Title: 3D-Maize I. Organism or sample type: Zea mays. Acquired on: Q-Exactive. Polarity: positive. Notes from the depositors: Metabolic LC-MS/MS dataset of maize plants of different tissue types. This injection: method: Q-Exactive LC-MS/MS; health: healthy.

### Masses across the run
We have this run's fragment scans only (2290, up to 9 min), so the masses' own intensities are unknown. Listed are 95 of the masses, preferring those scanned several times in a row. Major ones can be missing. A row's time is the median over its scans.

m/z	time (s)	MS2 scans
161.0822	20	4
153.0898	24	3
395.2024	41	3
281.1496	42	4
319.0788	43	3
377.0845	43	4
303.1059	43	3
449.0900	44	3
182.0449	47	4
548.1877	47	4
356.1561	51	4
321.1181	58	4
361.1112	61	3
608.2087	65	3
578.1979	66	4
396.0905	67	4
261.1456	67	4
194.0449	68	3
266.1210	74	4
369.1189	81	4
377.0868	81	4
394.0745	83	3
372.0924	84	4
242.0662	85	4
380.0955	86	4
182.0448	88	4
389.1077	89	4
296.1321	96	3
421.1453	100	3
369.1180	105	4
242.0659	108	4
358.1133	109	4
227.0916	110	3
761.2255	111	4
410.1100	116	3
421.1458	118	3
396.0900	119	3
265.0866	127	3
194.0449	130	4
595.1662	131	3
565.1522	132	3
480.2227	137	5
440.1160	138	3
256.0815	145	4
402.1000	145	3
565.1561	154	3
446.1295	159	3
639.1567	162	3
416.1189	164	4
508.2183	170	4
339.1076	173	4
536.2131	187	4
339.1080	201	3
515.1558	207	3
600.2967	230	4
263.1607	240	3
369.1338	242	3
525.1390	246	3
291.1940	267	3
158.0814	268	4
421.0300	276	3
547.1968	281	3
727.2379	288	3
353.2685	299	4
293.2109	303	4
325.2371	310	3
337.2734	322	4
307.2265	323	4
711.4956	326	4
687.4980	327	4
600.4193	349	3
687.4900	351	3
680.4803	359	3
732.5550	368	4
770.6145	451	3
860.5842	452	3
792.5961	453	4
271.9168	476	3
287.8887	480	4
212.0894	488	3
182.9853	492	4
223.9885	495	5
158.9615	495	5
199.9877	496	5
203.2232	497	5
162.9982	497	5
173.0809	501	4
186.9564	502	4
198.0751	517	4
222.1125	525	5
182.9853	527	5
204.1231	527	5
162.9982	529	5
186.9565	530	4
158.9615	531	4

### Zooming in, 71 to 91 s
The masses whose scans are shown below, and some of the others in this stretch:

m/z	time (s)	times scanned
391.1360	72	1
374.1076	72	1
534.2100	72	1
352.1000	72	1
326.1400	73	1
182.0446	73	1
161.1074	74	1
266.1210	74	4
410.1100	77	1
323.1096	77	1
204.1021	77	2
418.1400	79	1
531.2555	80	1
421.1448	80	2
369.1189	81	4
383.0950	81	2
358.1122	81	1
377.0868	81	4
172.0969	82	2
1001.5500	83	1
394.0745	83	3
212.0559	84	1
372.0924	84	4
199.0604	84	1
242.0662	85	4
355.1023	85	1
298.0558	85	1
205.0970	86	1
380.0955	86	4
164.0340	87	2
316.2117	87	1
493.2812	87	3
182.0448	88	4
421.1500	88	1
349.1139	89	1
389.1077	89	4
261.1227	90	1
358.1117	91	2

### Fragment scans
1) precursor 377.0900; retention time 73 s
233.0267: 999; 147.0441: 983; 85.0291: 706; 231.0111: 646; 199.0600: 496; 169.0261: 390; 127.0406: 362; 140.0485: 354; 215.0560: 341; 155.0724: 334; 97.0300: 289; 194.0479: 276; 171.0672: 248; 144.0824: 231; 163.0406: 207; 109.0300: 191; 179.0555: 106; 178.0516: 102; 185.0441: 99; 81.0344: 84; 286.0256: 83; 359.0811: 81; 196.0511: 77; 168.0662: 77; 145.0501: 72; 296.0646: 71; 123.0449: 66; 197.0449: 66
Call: Fragments with one fitting formula: 171.0672 C9H7N4+, 168.0662 C8H10NO3+, 145.0501 C6H9O4+, 123.0449 C7H7O2+, 85.0291 C4H5O2+.

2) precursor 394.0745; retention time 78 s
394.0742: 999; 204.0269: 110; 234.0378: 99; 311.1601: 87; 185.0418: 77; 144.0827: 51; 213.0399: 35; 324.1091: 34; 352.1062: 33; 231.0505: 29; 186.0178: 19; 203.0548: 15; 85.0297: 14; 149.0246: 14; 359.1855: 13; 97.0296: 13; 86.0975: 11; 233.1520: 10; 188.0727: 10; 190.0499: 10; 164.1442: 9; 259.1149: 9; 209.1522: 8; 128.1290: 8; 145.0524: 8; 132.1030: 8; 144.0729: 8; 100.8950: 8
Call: Fragments with one fitting formula: 164.1442 C11H18N+.

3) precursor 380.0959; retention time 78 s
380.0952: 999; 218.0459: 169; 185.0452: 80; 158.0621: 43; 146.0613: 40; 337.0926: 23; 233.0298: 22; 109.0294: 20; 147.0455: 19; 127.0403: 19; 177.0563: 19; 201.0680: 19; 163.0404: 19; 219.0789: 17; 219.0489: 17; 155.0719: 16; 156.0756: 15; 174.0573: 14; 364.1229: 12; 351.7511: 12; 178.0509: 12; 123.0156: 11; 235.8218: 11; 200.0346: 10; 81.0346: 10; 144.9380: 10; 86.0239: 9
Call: Ion C15H19NNaO9+, likely [M+Na]+ of C15H19NO9; structure open. (p = 0.80).
Candidates for C15H19NO9 [M+Na]+, with the chance of each:
0.15 cyclo-dopa 5-O-glucoside, O=C(O)C1Cc2cc(OC3OC(CO)C(O)C(O)C3O)c(O)cc2N1
0.03 COc1cc(C=C[N+](=O)[O-])ccc1OC1OC(CO)C(O)C(O)C1O
0.03 COc1ccc(C=C[N+](=O)[O-])cc1OC1OC(CO)C(O)C(O)C1O
0.79 not listed
Peaks:
81.0346 C5H5O+
86.0239 C3H4NO2+
109.0294 C6H5O2+
127.0403 C7H6NNa+•
146.0613 C9H8NO+
178.0509 C9H8NO3+
185.0452 C8H9O5+ (C7H10NNaO4 lost)
200.0346 C11H6NO3+
218.0459 C11H8NO4+
233.0298 C8H9O8+ (C7H10NNaO lost)
380.0952 precursor

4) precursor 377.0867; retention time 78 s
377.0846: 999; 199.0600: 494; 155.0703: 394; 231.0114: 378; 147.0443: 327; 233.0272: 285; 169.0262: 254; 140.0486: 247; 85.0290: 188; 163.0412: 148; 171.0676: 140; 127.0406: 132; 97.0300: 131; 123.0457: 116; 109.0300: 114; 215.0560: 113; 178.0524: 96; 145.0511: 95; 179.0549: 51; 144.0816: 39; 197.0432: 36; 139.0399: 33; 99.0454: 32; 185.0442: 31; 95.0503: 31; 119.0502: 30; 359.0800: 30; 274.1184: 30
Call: Fragments with one fitting formula: 145.0511 C7H5N4+, 144.0816 C10H10N+, 139.0399 C7H7O3+, 85.0290 C4H5O2+.

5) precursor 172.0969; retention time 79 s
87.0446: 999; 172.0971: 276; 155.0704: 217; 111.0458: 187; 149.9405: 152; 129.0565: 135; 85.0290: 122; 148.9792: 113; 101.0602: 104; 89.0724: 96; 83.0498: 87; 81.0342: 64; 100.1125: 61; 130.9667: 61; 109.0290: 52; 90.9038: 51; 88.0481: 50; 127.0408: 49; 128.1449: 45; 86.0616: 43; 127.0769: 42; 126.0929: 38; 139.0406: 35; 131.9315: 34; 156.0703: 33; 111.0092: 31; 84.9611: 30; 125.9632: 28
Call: Best ion formula, uncertain: C8H14NO3+. (p = 0.80).
Peaks:
81.0342 C5H5O+ (C3H9NO2 lost)
83.0498 C5H7O+ (C3H7NO2 lost)
85.0290 C4H5O2+ (C4H9NO lost)
87.0446 C4H7O2+ (C4H7NO lost)
100.1125 C6H14N+ (C2O3 lost)
101.0602 C5H9O2+ (C3H5NO lost)
109.0290 C6H5O2+
155.0704 C8H11O3+ (NH3 lost)
172.0971 precursor

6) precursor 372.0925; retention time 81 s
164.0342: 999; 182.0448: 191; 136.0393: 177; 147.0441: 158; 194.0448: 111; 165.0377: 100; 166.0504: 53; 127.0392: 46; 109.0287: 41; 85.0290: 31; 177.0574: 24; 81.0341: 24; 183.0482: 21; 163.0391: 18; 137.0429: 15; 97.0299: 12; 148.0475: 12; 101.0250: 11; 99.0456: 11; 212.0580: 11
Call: Best ion formula, uncertain: C15H18NO10+. (p = 0.51).
Peaks:
109.0287 C6H5O2+
127.0392 C6H7O3+
136.0393 C7H6NO2+
147.0441 C9H7O2+
164.0342 C8H6NO3+
166.0504 C8H8NO3+
182.0448 C8H8NO4+ (C7H10O6 lost)
194.0448 C9H8NO4+ (C6H10O6 lost)

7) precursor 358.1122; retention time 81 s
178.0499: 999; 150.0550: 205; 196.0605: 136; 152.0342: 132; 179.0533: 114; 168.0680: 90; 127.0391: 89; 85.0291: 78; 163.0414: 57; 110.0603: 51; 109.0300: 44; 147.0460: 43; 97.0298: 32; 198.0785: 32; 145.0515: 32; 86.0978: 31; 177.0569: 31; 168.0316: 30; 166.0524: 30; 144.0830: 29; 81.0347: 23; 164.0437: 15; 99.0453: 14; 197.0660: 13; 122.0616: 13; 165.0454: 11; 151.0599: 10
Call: Appears at about the same time as scan 3, and the two masses fit one molecule, C15H19NO9, as [M+Na]+ there and [M+H]+ here. Likely HMBOA + O-Hex, COc1ccc2c(c1)OC(OC1OC(CO)C(O)C(O)C1O)C(=O)N2 or a close isomer (C15H19NO9, [M+H]+). (p = 0.71).
Peaks:
85.0291 C4H5O2+
110.0603 C6H8NO+
127.0391 C6H7O3+
150.0550 C8H8NO2+
152.0342 C7H6NO3+
178.0499 C9H8NO3+ (C6H12O6 lost)
196.0605 C9H10NO4+ (C6H10O5 lost)

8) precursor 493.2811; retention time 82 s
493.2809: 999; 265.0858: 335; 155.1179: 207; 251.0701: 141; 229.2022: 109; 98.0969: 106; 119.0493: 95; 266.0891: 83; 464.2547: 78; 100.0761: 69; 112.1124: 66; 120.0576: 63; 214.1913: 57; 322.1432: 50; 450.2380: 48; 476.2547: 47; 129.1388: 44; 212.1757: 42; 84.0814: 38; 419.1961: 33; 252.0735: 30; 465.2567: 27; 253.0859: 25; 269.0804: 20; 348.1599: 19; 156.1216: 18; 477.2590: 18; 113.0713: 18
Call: [M+H]+ of C28H36N4O4; a weak lead is O=C1C2c3cc(ccc3OC2c2ccc(O)cc2)C2CC(O)=NCCCN1CCCCNCCCN2 or something close to it. (p = 0.52).
Candidates for C28H36N4O4 [M+H]+, with the chance of each:
0.35 O=C1C2c3cc(ccc3OC2c2ccc(O)cc2)C2CC(O)=NCCCN1CCCCNCCCN2
0.12 O=C1CC2NCCCNCCCCN(CCCN1)C(=O)C=Cc1ccc(O)c(c1)Oc1ccc2cc1
0.11 O=C1CC2NCCCNCCCCN(CCCN1)C(=O)C1c3c(cccc32)OC1c1ccc(O)cc1
0.06 O=C1CC2NCCCCNCCCN(CCCN1)C(=O)C1c3cc2ccc3OC1c1ccc(O)cc1
0.36 not listed
Peaks:
84.0814 C5H10N+
98.0969 C6H12N+
100.0761 C5H10NO+
112.1124 C7H14N+
113.0713 C5H9N2O+
119.0493 C8H7O+
120.0576 C8H8O+•
129.1388 C7H17N2+
155.1179 C8H15N2O+
212.1757 C11H22N3O+
214.1913 C11H24N3O+
229.2022 C11H25N4O+
251.0701 C16H11O3+
253.0859 C16H13O3+
265.0858 C17H13O3+
322.1432 C18H18N4O2+•
348.1599 C22H22NO3+ (C6H15N3O lost)
419.1961 C25H27N2O4+ (C3H10N2 lost)
464.2547 C27H34N3O4+ (CH3N lost)
476.2547 C28H34N3O4+ (NH3 lost)
493.2809 precursor

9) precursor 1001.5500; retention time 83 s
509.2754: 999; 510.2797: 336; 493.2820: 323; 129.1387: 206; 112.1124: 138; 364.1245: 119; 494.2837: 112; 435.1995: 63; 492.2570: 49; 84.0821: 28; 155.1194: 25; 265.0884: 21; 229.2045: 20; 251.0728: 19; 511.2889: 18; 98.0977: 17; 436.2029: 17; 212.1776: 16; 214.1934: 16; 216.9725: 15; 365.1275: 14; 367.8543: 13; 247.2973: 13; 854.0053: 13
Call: Fragments with one fitting formula: 129.1387 C7H17N2+, 112.1124 C7H14N+.

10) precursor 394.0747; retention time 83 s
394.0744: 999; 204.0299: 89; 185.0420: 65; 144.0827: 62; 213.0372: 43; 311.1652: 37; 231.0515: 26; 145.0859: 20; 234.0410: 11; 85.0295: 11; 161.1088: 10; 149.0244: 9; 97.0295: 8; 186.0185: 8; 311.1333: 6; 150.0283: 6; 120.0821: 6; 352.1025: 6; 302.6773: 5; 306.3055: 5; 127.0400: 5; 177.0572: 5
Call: Ion C15H17NNaO10+, likely [M+Na]+ of C15H17NO10; structure open. (p = 0.84).
Candidates for C15H17NO10 [M+Na]+, with the chance of each:
0.06 O=C(O)C(=Cc1ccccc1[N+](=O)[O-])OC1OC(CO)C(O)C(O)C1O
0.03 COC(=O)C1OC(OC2Oc3ccccc3N(O)C2=O)C(O)C(O)C1O (in silico)
0.03 O=C(O)c1cc(NC(=O)C2OC(CO)C(O)C(O)C2O)cc(C(=O)O)c1 (in silico)
0.88 not listed
Peaks:
85.0295 C4H5O2+
97.0295 C5H5O2+
120.0821 C8H10N+
127.0400 C6H7O3+
149.0244 C8H5O3+
185.0420 C6H10NaO5+
204.0299 C10H6NO4+ (C5H11NaO6 lost)
213.0372 C7H10NaO6+ (C8H7NO4 lost)
231.0515 C9H11O7+ (C6H6NNaO3 lost)
234.0410 C11H8NO5+ (C4H9NaO5 lost)
394.0744 precursor

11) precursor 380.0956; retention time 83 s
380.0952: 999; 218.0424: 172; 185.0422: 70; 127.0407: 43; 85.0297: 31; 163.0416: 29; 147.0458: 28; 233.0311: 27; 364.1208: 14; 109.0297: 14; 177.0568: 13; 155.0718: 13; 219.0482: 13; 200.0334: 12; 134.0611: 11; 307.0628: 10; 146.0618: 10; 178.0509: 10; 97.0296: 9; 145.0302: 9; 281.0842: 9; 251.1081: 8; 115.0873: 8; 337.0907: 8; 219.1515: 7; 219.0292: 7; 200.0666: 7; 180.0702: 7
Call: Comes out with scan 7, and the two masses fit one molecule, C15H19NO9, as [M+H]+ there and [M+Na]+ here. So this ion is probably C15H19NNaO9+.
Candidates for C15H19NO9 [M+Na]+, with the chance of each:
0.15 cyclo-dopa 5-O-glucoside, O=C(O)C1Cc2cc(OC3OC(CO)C(O)C(O)C3O)c(O)cc2N1
0.85 not listed
Peaks:
97.0296 C5H5O2+
109.0297 C6H5O2+
134.0611 C8H8NO+
178.0509 C9H8NO3+
185.0422 C6H10NaO5+ (C9H9NO4 lost)
218.0424 C9H9NNaO4+ (C6H10O5 lost)
219.0292 C11H7O5+
337.0907 C14H18NaO8+ (HNCO lost)
380.0952 precursor

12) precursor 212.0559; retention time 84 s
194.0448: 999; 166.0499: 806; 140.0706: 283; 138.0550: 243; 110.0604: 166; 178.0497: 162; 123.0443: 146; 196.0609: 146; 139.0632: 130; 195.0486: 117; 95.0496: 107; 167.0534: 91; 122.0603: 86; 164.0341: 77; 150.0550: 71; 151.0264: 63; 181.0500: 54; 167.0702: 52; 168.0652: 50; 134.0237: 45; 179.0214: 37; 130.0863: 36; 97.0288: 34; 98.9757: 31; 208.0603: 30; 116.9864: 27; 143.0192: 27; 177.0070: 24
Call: [M+H]+ of C9H9NO5; best candidate, uncertain: DIMBOA, COc1ccc2c(c1)OC(O)C(=O)N2O. (p = 0.56).
Candidates for C9H9NO5 [M+H]+, with the chance of each:
0.56 DIMBOA, COc1ccc2c(c1)OC(O)C(=O)N2O
0.04 N-hydroxy-N-(2-hydroxy-4-methoxyphenyl)-2-oxoacetamide, COc1ccc(N(O)C(=O)C=O)c(O)c1
0.40 not listed
Peaks:
95.0496 C6H7O+ (C3H3NO4 lost)
110.0604 C6H8NO+ (C3H2O4 lost)
122.0603 C7H8NO+ (C2H2O4 lost)
123.0443 C7H7O2+ (C2H3NO3 lost)
134.0237 C7H4NO2+ (C2H6O3 lost)
138.0550 C7H8NO2+ (C2H2O3 lost)
139.0632 C7H9NO2+•
140.0706 C7H10NO2+ (C2O3 lost)
150.0550 C8H8NO2+ (CH2O3 lost)
164.0341 C8H6NO3+ (CH4O2 lost)
166.0499 C8H8NO3+ (CH2O2 lost)
168.0652 C8H10NO3+ (CO2 lost)
194.0448 C9H8NO4+ (H2O lost)

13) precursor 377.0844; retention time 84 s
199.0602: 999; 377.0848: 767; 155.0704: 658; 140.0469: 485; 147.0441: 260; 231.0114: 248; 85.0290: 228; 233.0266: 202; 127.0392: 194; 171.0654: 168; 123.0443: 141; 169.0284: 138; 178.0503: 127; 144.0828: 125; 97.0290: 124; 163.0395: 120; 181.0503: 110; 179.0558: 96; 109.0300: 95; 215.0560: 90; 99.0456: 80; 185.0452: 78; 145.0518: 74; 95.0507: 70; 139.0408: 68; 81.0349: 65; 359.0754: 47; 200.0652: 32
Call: [M+Na]+ of C16H18O9: Chlorogenic Acid, O=C(C=Cc1ccc(O)c(O)c1)OC1CC(O)(C(=O)O)CC(O)C1O, or an isomer much like it. A better scan would help confirm this. (p = 0.93).
Candidates for C16H18O9 [M+Na]+, with the chance of each:
0.41 Chlorogenic Acid, O=C(C=Cc1ccc(O)c(O)c1)OC1CC(O)(C(=O)O)CC(O)C1O
0.13 Cryptochlorogenic acid, O=C(C=Cc1ccc(O)c(O)c1)OC1C(O)CC(O)(C(=O)O)CC1O
0.09 1-Caffeoylquinic acid, O=C(C=Cc1ccc(O)c(O)c1)OC1(C(=O)O)CC(O)C(O)C(O)C1
0.06 O=C(C=Cc1ccc(O)c(O)c1)OC1CC(O)C(C(=O)O)C(O)C1O
0.04 O=COC1(O)CC(O)C(OC(=O)C=Cc2ccc(O)c(O)c2)C(O)C1
0.27 not listed
Peaks:
85.0290 C4H5O2+
97.0290 C5H5O2+
123.0443 C7H7O2+
127.0392 C6H7O3+
140.0469 C7H8O3+•
147.0441 C9H7O2+
155.0704 C8H11O3+
163.0395 C9H7O3+
171.0654 C8H11O4+
179.0558 C6H11O6+ (C10H7NaO3 lost)
181.0503 C9H9O4+ (C7H9NaO5 lost)
185.0452 C8H9O5+ (C8H9NaO4 lost)
199.0602 C9H11O5+ (C7H7NaO4 lost)
215.0560 C9H11O6+ (C7H7NaO3 lost)
231.0114 C6H8NaO8+ (C10H10O lost)
233.0266 C6H10NaO8+ (C10H8O lost)
359.0754 C16H16NaO8+ (H2O lost)
377.0848 precursor

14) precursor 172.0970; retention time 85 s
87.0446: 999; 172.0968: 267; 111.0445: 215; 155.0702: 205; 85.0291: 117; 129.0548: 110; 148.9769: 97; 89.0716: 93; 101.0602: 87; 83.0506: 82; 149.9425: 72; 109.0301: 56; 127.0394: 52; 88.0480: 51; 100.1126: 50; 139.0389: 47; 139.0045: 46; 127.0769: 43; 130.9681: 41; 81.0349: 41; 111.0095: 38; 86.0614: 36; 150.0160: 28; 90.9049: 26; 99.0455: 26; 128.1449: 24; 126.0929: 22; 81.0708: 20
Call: Best ion formula, uncertain: C8H14NO3+. (p = 0.80).
Peaks:
85.0291 C4H5O2+ (C4H9NO lost)
87.0446 C4H7O2+ (C4H7NO lost)
100.1126 C6H14N+ (C2O3 lost)
101.0602 C5H9O2+ (C3H5NO lost)
111.0445 C6H7O2+ (C2H7NO lost)
127.0394 C6H7O3+ (C2H7N lost)
129.0548 C6H9O3+ (C2H5N lost)
155.0702 C8H11O3+ (NH3 lost)
172.0968 precursor

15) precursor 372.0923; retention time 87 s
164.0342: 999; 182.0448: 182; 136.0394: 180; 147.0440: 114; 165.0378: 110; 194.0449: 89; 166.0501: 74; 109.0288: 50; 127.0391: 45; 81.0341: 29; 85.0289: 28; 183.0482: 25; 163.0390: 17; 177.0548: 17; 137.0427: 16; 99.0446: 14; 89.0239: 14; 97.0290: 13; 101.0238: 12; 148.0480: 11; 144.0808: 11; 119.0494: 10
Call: Elutes with scan 10, and the two masses fit one molecule, C15H17NO10, as [M+Na]+ there and [M+H]+ here. The ion is then C15H18NO10+.
Peaks:
109.0288 C6H5O2+
127.0391 C6H7O3+
136.0394 C7H6NO2+
147.0440 C9H7O2+
164.0342 C8H6NO3+
166.0501 C8H8NO3+
182.0448 C8H8NO4+ (C7H10O6 lost)
194.0449 C9H8NO4+ (C6H10O6 lost)

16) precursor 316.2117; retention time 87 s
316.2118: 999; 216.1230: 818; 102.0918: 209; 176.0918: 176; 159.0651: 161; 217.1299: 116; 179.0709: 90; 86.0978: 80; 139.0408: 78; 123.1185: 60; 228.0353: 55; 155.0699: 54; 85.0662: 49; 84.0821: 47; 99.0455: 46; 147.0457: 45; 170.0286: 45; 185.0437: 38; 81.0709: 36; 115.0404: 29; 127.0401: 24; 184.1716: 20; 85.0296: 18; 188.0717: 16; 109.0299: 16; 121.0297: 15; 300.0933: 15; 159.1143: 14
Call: [M+H]+ of C16H29NO5; a weak lead is COC(=O)CCC(=O)OCCN1C(C)(C)CC(O)CC1(C)C or something close to it. A better scan would help confirm this. (p = 0.52).
Candidates for C16H29NO5 [M+H]+, with the chance of each:
0.29 COC(=O)CCC(=O)OCCN1C(C)(C)CC(O)CC1(C)C
0.06 C=C(CC(=O)OC)OOCCN1C(C)(C)CC(O)CC1(C)C
0.04 COC(=O)CCC(=O)OCCN1C(C)(C)CCC(O)C1(C)C
0.03 COC(=O)CCC(=O)OC1CC(C)(C)N(CCO)C(C)(C)C1 (in silico)
0.58 not listed
Peaks:
81.0709 C6H9+
102.0918 C5H12NO+
155.0699 C8H11O3+ (C8H19NO2 lost)
159.0651 C7H11O4+ (C9H19NO lost)
176.0918 C7H14NO4+ (C9H16O lost)
216.1230 C10H18NO4+ (C6H12O lost)
316.2118 precursor

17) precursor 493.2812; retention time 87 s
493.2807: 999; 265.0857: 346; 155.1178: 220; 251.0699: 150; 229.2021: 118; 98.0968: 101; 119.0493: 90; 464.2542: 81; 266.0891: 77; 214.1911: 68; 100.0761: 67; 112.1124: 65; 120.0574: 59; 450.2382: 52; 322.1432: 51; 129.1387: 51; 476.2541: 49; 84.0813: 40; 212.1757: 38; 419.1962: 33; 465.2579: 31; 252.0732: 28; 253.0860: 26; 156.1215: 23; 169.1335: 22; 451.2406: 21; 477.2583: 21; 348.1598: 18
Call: [M+H]+ of C28H36N4O4; a weak lead is O=C1C2c3cc(ccc3OC2c2ccc(O)cc2)C2CC(O)=NCCCN1CCCCNCCCN2 or something close to it. (p = 0.52). Likely class: 2-arylbenzofuran flavonoids.
Candidates for C28H36N4O4 [M+H]+, with the chance of each:
0.35 O=C1C2c3cc(ccc3OC2c2ccc(O)cc2)C2CC(O)=NCCCN1CCCCNCCCN2
0.12 O=C1CC2NCCCNCCCCN(CCCN1)C(=O)C=Cc1ccc(O)c(c1)Oc1ccc2cc1
0.11 O=C1CC2NCCCNCCCCN(CCCN1)C(=O)C1c3c(cccc32)OC1c1ccc(O)cc1
0.06 O=C1CC2NCCCCNCCCN(CCCN1)C(=O)C1c3cc2ccc3OC1c1ccc(O)cc1
0.36 not listed
Peaks:
84.0813 C5H10N+
98.0968 C6H12N+
100.0761 C5H10NO+
112.1124 C7H14N+
119.0493 C8H7O+
120.0574 C8H8O+•
129.1387 C7H17N2+
155.1178 C8H15N2O+
169.1335 C9H17N2O+
212.1757 C11H22N3O+
214.1911 C11H24N3O+
229.2021 C11H25N4O+
253.0860 C16H13O3+
322.1432 C18H18N4O2+•
348.1598 C22H22NO3+ (C6H15N3O lost)
419.1962 C25H27N2O4+ (C3H10N2 lost)
450.2382 C26H32N3O4+ (C2H5N lost)
464.2542 C27H34N3O4+ (CH3N lost)
476.2541 C28H34N3O4+ (NH3 lost)
493.2807 precursor

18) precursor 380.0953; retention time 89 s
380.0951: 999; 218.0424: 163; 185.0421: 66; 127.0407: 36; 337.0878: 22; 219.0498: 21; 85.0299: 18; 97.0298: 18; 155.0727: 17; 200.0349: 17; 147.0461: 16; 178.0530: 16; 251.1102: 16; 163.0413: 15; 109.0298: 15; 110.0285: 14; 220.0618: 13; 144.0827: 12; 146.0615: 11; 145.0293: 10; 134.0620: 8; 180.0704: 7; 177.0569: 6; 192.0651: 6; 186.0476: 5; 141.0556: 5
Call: Elutes with scan 7, and the two masses fit one molecule, C15H19NO9, as [M+H]+ there and [M+Na]+ here. That would make the ion C15H19NNaO9+.
Peaks:
145.0293 C9H5O2+
155.0727 C11H9N+•
185.0421 C6H10NaO5+ (C9H9NO4 lost)
200.0349 C11H6NO3+
218.0424 C9H9NNaO4+ (C6H10O5 lost)
219.0498 C8H11O7+ (C7H8NNaO2 lost)
220.0618 C11H10NO4+ (C4H9NaO5 lost)
380.0951 precursor

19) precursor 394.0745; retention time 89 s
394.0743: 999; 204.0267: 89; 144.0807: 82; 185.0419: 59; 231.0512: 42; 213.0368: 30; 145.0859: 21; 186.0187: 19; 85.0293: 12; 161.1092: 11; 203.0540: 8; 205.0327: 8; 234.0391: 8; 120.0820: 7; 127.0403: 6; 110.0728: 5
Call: Ion C15H17NNaO10+, likely [M+Na]+ of C15H17NO10; structure open. (p = 0.84).
Candidates for C15H17NO10 [M+Na]+, with the chance of each:
0.06 O=C(O)C(=Cc1ccccc1[N+](=O)[O-])OC1OC(CO)C(O)C(O)C1O
0.03 COC(=O)C1OC(OC2Oc3ccccc3N(O)C2=O)C(O)C(O)C1O (in silico)
0.03 O=C(O)c1cc(NC(=O)C2OC(CO)C(O)C(O)C2O)cc(C(=O)O)c1 (in silico)
0.88 not listed
Peaks:
85.0293 C4H5O2+
120.0820 C8H10N+
127.0403 C6H7O3+
144.0807 C10H10N+
185.0419 C6H10NaO5+
203.0540 C6H12NaO6+ (C9H5NO4 lost)
204.0267 C8H7NNaO4+ (C7H10O6 lost)
213.0368 C7H10NaO6+ (C8H7NO4 lost)
231.0512 C9H11O7+ (C6H6NNaO3 lost)
394.0743 precursor

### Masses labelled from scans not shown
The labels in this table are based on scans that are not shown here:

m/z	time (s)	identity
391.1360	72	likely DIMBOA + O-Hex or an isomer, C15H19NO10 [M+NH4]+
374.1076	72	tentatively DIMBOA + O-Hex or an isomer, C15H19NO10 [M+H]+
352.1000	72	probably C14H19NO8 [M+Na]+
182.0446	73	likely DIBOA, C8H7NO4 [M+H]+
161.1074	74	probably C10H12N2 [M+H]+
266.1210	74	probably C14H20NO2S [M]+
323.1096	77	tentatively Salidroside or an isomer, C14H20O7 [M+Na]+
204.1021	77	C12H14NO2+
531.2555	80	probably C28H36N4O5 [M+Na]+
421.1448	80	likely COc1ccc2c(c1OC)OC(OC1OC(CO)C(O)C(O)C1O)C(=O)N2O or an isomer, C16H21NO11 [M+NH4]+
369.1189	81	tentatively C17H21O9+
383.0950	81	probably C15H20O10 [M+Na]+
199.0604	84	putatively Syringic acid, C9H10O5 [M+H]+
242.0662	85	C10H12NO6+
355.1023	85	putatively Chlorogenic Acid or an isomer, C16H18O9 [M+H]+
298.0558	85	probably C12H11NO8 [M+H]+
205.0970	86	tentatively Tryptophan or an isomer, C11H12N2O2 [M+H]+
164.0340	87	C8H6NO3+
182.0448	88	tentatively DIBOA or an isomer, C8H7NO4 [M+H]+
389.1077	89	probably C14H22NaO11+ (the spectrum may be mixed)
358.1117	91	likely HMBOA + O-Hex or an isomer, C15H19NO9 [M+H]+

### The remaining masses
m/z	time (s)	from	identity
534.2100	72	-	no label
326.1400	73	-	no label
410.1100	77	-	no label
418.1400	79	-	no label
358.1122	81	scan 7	likely HMBOA + O-Hex or an isomer, C15H19NO9 [M+H]+
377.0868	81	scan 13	likely Chlorogenic Acid or an isomer, C16H18O9 [M+Na]+
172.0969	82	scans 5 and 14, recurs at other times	tentatively C8H14NO3+ (perhaps background, or a peak's tail)
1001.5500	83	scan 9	no label
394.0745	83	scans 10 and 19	probably C15H17NO10 [M+Na]+
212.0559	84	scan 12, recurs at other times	tentatively DIMBOA, C9H9NO5 [M+H]+ (perhaps background, or a peak's tail)
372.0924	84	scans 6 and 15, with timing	probably [M+H]+ of the molecule that gives 394.0745 (C15H17NO10)
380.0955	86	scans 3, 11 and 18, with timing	probably [M+Na]+ of the molecule that gives 358.1122 (likely HMBOA + O-Hex or an isomer)
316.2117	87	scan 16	tentatively COC(=O)CCC(=O)OCCN1C(C)(C)CC(O)CC1(C)C or an isomer, C16H29NO5 [M+H]+, usually a lab contaminant
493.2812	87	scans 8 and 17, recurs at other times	tentatively O=C1C2c3cc(ccc3OC2c2ccc(O)cc2)C2CC(O)=NCCCN1CCCCNCCCN2 or an isomer, C28H36N4O4 [M+H]+ (perhaps background, or a peak's tail)
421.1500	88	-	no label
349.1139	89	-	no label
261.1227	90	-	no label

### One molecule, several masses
- At 81 s, 2 masses probably come from one molecule, likely HMBOA + O-Hex or an isomer (C15H19NO9): 358.1122 [M+H]+ and 380.0955 [M+Na]+.
- At 83 s, 2 masses probably come from one molecule, C15H17NO10: 394.0745 [M+Na]+ and 372.0924 [M+H]+.